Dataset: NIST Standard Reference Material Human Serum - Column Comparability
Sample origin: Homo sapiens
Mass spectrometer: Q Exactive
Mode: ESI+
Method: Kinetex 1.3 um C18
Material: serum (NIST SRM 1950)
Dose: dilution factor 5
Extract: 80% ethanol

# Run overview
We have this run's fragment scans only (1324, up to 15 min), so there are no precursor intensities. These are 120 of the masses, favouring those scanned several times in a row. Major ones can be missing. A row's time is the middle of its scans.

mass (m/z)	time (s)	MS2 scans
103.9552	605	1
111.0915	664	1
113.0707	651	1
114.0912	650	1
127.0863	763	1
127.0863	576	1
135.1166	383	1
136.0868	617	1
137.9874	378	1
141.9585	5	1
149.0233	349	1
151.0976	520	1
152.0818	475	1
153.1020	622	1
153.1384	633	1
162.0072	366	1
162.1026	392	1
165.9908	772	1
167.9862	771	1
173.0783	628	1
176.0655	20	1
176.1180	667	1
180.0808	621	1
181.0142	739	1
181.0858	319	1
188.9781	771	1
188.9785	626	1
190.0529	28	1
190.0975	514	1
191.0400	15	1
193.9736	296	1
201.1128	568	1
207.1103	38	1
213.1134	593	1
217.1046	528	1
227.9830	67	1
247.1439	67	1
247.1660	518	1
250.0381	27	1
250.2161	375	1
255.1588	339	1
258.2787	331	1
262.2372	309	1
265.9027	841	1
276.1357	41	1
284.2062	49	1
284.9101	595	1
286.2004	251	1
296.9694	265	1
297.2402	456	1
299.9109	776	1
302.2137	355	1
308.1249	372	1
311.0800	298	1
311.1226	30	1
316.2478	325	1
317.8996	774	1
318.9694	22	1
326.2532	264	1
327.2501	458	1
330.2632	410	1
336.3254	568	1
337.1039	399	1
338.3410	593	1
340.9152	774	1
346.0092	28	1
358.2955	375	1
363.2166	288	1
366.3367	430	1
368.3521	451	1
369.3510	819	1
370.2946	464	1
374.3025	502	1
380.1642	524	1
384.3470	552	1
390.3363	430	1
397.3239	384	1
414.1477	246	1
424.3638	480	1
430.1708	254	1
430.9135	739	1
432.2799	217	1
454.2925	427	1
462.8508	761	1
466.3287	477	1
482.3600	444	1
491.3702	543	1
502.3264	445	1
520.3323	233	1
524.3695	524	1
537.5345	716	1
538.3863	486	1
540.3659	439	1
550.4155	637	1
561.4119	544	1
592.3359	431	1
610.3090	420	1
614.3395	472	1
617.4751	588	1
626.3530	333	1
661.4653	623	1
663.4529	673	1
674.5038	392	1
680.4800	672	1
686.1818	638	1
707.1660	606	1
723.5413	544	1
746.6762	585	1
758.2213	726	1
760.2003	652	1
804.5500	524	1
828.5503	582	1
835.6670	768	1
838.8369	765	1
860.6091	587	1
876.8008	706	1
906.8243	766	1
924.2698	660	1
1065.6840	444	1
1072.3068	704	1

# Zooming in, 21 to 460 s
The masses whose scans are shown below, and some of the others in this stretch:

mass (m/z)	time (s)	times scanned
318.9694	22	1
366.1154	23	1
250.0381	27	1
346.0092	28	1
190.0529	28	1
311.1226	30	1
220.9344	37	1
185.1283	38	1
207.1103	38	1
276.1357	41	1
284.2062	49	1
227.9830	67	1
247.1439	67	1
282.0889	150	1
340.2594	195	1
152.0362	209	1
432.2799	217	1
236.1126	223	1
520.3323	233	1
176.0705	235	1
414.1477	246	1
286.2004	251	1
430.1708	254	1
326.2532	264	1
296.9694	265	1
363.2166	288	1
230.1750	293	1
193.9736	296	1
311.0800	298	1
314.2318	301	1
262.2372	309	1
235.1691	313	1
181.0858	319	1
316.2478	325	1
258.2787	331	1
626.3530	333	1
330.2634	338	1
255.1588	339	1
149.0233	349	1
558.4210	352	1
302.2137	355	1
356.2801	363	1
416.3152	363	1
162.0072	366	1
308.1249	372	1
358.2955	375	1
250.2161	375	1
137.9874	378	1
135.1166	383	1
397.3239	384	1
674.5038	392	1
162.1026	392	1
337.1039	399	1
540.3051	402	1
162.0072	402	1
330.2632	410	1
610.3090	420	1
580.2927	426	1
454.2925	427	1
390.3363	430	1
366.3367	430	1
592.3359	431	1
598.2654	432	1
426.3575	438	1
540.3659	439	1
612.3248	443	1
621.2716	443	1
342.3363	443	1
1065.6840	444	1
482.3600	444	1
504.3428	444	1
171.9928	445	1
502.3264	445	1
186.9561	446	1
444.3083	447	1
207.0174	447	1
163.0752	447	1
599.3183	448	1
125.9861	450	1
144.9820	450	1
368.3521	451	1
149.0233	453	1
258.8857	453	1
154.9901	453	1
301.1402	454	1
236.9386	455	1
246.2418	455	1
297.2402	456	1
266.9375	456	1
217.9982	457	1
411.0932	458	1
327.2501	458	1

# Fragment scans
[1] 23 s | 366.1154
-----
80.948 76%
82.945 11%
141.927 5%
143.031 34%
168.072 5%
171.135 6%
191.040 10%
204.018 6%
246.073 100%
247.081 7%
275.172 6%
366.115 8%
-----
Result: Tentative composition C15H21NNaO8+.
Peak assignments: 143.031 C4H8NaO4+ | 246.073 C11H13NNaO4+ | 247.081 C10H15O7+ | 366.115 C15H21NNaO8+ (precursor)

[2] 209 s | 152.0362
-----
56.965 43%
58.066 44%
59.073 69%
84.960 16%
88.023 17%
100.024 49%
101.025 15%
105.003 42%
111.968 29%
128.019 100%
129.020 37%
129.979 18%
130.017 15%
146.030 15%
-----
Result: Unassigned.

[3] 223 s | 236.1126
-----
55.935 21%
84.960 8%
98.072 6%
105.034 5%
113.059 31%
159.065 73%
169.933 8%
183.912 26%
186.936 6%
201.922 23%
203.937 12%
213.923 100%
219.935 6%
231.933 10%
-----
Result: Composition C9H18NO6+; not identified further. Much of the strong signal is not assigned to this ion.

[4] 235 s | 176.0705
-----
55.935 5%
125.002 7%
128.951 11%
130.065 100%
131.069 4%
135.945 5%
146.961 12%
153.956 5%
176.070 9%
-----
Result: Tentatively Indole-3-acetic acid, O=C(O)Cc1c[nH]c2ccccc12 or a related isomer (C10H9NO2, [M+H]+). Class: Indoles and derivatives.
Peak assignments: 130.065 C9H8N+ (loss of CH2O2) | 176.070 C10H10NO2+ (precursor)
Candidates for C10H9NO2 [M+H]+, with the chance of each: 0.40 Indole-3-acetic acid, O=C(O)Cc1c[nH]c2ccccc12 | 0.60 not listed

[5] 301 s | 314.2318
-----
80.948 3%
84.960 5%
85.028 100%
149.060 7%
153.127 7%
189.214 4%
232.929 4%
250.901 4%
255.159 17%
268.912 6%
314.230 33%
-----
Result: Tentative composition C17H32NO4+. Class: Fatty Acyls.
Peak assignments: 85.028 C4H5O2+ | 149.060 C9H9O2+ | 153.127 C10H17O+ | 255.159 C14H23O4+ (loss of C3H9N) | 314.230 C17H32NO4+ (precursor)

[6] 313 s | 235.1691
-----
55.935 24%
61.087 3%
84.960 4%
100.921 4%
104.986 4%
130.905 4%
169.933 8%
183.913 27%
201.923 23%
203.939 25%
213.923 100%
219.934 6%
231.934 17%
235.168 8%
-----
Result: Tentative composition C15H23O2+. Much of the strong signal is not assigned to this ion.

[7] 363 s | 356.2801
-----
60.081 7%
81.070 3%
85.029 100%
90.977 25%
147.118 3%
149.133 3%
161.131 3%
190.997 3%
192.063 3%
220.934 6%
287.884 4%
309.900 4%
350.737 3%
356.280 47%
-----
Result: Composition C20H38NO4+; not identified further. Class: Fatty Acyls. This scan alone may not settle the call.
Peak assignments: 60.081 C3H10N+ | 85.029 C4H5O2+ | 356.280 C20H38NO4+ (precursor)

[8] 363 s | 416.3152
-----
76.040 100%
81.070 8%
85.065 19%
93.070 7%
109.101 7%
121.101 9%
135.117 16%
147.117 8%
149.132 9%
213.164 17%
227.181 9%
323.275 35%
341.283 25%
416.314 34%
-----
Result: Likely Glycolithocholic acid, CC(CCC(=O)NCC(=O)O)C1CCC2C3CCC4CC(O)CCC4(C)C3CCC12C (C26H43NO4, [M+H-H2O]+). Class: Steroids and steroid derivatives.
Peak assignments: 76.040 C2H6NO2+ | 81.070 C6H9+ | 85.065 C5H9O+ | 93.070 C7H9+ | 109.101 C8H13+ | 121.101 C9H13+ | 135.117 C10H15+ | 147.117 C11H15+ | 149.132 C11H17+ | 213.164 C16H21+ | 341.283 C24H37O+ (loss of C2H5NO2) | 416.314 C26H42NO3+ (precursor)
Candidates for C26H43NO4 [M+H-H2O]+, with the chance of each: 0.81 Glycolithocholic acid, CC(CCC(=O)NCC(=O)O)C1CCC2C3CCC4CC(O)CCC4(C)C3CCC12C | 0.19 not listed

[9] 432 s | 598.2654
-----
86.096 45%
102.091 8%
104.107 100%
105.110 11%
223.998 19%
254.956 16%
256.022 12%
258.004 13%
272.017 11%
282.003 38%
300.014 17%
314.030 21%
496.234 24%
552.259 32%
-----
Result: Formula candidates: C27H45NNaO10S+ 0.13. Precursor loses CH2O2 to 552.259.

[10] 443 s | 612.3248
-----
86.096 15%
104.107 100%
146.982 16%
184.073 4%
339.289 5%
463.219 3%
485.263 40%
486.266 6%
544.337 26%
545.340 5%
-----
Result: No confident match or formula.

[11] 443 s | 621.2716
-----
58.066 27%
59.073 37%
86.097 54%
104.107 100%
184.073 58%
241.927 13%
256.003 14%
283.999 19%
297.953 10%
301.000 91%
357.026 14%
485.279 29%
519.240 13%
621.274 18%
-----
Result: No confident match or formula.

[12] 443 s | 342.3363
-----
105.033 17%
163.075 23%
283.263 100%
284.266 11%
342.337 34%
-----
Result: Tentatively hexadecanoylcholine, CCCCCCCCCCCCCCCC(=O)OCC[N+](C)(C)C or a related isomer (C21H44NO2, [M]+). Class: Organonitrogen compounds.
Peak assignments: 283.263 C18H35O2+ (loss of C3H9N) | 342.337 C21H44NO2+ (precursor)

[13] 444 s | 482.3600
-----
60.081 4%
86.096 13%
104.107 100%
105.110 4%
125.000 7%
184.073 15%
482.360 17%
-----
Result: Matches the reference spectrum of LPC O-16:0: C24H52NO6P, ion [M+H]+. Compound class: ether lysophosphatidylcholine.
Peak assignments: 60.081 C3H10N+ | 86.096 C5H12N+ | 104.107 C5H14NO+ | 125.000 C2H6O4P+ | 184.073 C5H15NO4P+ | 482.360 C24H53NO6P+ (precursor)

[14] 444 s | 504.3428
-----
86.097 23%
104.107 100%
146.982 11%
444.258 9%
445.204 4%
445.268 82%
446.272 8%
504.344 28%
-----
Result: Appears at about the same time as scan 13, and the two masses fit one molecule, C24H52NO6P, as [M+H]+ there and [M+Na]+ here. A weak lead: LPC O-16:0, C24H52NO6P, [M+Na]+.
Peak assignments: 86.097 C5H12N+ | 104.107 C5H14NO+ | 146.982 C2H5NaO4P+ | 445.268 C21H43NaO6P+ (loss of C3H9N) | 504.344 C24H52NNaO6P+ (precursor)

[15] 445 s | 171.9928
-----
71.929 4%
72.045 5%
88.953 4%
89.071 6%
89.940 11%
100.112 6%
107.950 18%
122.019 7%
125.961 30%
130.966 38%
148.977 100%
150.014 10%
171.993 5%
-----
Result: Likely inorganic or metal-containing ion.

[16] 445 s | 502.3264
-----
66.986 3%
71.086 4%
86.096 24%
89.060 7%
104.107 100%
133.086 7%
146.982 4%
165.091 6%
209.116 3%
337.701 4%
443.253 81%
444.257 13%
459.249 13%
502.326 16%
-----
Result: Ion C24H50NNaO6P+, likely [M+Na]+ of C24H50NO6P; structure open. Class: Glycerophospholipids.
Peak assignments: 71.086 C5H11+ | 86.096 C5H12N+ | 104.107 C5H14NO+ | 146.982 C2H5NaO4P+ | 165.091 C10H13O2+ | 443.253 C21H41NaO6P+ (loss of C3H9N) | 502.326 C24H50NNaO6P+ (precursor)

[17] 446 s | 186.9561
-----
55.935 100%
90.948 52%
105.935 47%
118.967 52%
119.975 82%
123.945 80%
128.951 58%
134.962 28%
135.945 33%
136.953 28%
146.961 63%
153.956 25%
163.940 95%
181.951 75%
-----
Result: Likely inorganic or metal-containing ion.

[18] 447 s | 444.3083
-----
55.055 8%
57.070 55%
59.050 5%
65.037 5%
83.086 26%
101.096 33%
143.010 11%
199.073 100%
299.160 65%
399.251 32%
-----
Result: Ion C20H47NO7P+, likely [M+NH4]+ of C20H43O7P; structure open. Class: Organic phosphoric acids and derivatives.
Peak assignments: 55.055 C4H7+ | 57.070 C4H9+ | 59.050 C3H7O+ | 83.086 C6H11+ | 101.096 C6H13O+ | 143.010 C2H8O5P+ | 199.073 C6H16O5P+ | 399.251 C18H40O7P+ (loss of C2H7N)

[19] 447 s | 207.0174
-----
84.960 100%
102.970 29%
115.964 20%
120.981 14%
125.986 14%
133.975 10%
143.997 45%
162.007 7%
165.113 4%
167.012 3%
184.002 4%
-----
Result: Likely inorganic or metal-containing ion.

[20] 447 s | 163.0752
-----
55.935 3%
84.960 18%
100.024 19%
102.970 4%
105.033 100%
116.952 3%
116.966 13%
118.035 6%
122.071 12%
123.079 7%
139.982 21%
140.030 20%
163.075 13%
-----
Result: Composition C10H11O2+; not identified further.

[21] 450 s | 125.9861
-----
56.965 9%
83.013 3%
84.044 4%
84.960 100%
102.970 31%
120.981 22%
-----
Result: Reads as calcium adduct ion (CaC3H4NO2+).

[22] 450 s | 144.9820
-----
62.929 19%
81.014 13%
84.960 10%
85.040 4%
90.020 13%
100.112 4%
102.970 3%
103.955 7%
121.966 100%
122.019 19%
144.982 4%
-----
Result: Likely inorganic or metal-containing ion.

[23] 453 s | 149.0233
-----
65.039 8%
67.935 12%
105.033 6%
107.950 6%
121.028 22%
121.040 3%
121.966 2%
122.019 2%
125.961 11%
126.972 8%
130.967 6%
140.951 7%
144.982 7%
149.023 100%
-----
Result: Composition C8H5O3+; not identified further.

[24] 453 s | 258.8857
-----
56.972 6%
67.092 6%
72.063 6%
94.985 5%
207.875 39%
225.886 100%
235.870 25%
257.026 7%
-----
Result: Reads as iron adduct ion (Fe2C4H5NO5+).

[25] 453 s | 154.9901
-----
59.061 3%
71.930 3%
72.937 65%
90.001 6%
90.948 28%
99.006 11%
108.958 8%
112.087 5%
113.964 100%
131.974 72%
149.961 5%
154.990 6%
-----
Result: Likely inorganic or metal-containing ion.

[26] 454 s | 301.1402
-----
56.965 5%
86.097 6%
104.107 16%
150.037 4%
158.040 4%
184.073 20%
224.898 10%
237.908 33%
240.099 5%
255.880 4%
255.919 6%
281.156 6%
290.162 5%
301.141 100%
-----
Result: No confident match or formula.

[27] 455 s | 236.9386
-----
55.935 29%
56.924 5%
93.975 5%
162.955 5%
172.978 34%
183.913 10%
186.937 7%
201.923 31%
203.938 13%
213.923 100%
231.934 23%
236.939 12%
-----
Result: Likely inorganic or metal-containing ion.

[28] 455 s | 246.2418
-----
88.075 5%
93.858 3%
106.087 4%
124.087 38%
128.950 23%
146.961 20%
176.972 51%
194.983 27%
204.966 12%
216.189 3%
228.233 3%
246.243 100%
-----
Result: Tentative composition C14H32NO2+. This scan alone may not settle the call.

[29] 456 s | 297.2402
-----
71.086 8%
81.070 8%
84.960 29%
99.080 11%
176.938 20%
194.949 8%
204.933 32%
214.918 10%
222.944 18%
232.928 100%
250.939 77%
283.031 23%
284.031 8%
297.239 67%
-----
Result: Likely inorganic or metal-containing ion.

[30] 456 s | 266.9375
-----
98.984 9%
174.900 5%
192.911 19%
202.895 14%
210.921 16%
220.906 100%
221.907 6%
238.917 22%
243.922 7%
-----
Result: Likely inorganic or metal-containing ion.

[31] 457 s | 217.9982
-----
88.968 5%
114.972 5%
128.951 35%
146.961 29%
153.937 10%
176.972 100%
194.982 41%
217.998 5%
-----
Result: Likely inorganic or metal-containing ion.

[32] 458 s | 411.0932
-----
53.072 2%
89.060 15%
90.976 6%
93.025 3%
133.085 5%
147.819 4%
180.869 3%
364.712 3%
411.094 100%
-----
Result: Unassigned.

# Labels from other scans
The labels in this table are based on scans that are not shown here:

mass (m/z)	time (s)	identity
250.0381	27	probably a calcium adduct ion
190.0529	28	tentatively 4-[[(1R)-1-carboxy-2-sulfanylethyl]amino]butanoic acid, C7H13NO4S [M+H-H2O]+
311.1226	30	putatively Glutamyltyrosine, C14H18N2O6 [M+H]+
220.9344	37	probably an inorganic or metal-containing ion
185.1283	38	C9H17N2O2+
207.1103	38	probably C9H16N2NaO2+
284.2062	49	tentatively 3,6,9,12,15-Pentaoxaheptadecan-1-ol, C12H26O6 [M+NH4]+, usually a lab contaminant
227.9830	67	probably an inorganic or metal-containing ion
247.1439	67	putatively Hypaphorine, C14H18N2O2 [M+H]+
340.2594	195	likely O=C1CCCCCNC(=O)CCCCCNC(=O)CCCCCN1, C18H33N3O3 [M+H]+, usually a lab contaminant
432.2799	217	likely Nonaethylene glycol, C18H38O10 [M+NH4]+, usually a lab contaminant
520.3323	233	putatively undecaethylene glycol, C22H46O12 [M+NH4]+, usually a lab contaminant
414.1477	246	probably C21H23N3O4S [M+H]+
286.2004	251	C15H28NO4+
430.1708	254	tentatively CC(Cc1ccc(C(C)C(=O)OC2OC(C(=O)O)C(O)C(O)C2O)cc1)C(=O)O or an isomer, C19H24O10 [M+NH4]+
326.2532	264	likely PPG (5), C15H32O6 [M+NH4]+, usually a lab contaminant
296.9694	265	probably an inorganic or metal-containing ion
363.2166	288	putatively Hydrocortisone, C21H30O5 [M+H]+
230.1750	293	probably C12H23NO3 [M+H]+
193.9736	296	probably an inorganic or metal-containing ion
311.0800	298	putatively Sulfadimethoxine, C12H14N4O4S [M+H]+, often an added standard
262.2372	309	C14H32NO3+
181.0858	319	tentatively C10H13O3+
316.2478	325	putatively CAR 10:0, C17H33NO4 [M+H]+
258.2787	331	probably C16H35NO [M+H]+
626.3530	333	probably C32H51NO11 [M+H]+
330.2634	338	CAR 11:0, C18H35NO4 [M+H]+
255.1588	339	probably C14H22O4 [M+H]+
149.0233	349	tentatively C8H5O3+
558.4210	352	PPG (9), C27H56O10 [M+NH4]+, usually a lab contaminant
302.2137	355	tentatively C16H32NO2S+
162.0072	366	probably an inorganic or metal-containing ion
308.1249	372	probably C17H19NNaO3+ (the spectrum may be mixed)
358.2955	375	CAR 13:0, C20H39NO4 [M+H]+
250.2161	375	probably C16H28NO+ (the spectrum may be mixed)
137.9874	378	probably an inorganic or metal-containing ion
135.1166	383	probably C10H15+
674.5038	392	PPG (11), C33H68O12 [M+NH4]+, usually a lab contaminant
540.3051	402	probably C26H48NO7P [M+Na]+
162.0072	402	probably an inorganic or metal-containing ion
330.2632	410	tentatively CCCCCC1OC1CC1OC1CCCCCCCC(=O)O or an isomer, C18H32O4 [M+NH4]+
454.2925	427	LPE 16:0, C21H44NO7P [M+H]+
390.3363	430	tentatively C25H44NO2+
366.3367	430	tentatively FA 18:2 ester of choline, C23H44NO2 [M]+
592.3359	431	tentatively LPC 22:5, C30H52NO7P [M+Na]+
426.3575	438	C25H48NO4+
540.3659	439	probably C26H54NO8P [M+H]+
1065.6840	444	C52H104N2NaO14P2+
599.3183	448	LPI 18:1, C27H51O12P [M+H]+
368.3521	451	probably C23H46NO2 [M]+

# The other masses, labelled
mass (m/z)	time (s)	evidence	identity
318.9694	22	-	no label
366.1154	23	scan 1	tentatively C15H21NNaO8+
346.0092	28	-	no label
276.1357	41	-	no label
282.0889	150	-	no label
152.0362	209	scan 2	no label
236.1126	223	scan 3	probably C9H18NO6+ (the spectrum may be mixed)
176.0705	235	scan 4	tentatively Indole-3-acetic acid or an isomer, C10H9NO2 [M+H]+
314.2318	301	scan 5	tentatively C17H32NO4+
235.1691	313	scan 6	tentatively C15H23O2+ (the spectrum may be mixed)
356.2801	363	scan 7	probably C20H38NO4+
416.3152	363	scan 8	likely Glycolithocholic acid, C26H43NO4 [M+H-H2O]+
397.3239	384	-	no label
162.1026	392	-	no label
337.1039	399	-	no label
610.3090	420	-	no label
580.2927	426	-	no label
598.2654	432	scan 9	no label
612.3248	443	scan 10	no label
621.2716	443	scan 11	no label
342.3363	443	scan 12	tentatively hexadecanoylcholine or an isomer, C21H44NO2 [M]+
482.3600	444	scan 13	putatively LPC O-16:0, C24H52NO6P [M+H]+
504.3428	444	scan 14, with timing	probably [M+Na]+ of the molecule that gives 482.3600 (putatively LPC O-16:0)
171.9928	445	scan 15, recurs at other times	probably an inorganic or metal-containing ion (perhaps background, or a peak's tail)
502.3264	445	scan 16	probably C24H50NO6P [M+Na]+
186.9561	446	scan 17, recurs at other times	probably an inorganic or metal-containing ion (perhaps background, or a peak's tail)
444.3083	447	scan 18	probably C20H43O7P [M+NH4]+
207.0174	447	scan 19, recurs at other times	probably an inorganic or metal-containing ion (perhaps background, or a peak's tail)
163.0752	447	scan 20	probably C10H11O2+
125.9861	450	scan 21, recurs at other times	probably a calcium adduct ion (perhaps background, or a peak's tail)
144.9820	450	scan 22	probably an inorganic or metal-containing ion
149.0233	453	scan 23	probably C8H5O3+
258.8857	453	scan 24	probably an iron adduct ion
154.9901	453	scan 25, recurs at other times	probably an inorganic or metal-containing ion (perhaps background, or a peak's tail)
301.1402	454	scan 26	no label
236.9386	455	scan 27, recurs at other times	probably an inorganic or metal-containing ion (perhaps background, or a peak's tail)
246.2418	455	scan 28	tentatively C14H32NO2+
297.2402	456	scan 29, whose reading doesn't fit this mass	no label
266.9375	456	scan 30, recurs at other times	probably an inorganic or metal-containing ion (perhaps background, or a peak's tail)
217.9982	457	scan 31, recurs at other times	probably an inorganic or metal-containing ion (perhaps background, or a peak's tail)
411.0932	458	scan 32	no label
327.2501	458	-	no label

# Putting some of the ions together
- At 444 s, 2 masses probably come from one molecule, putatively LPC O-16:0 (C24H52NO6P): 482.3600 [M+H]+ and 504.3428 [M+Na]+.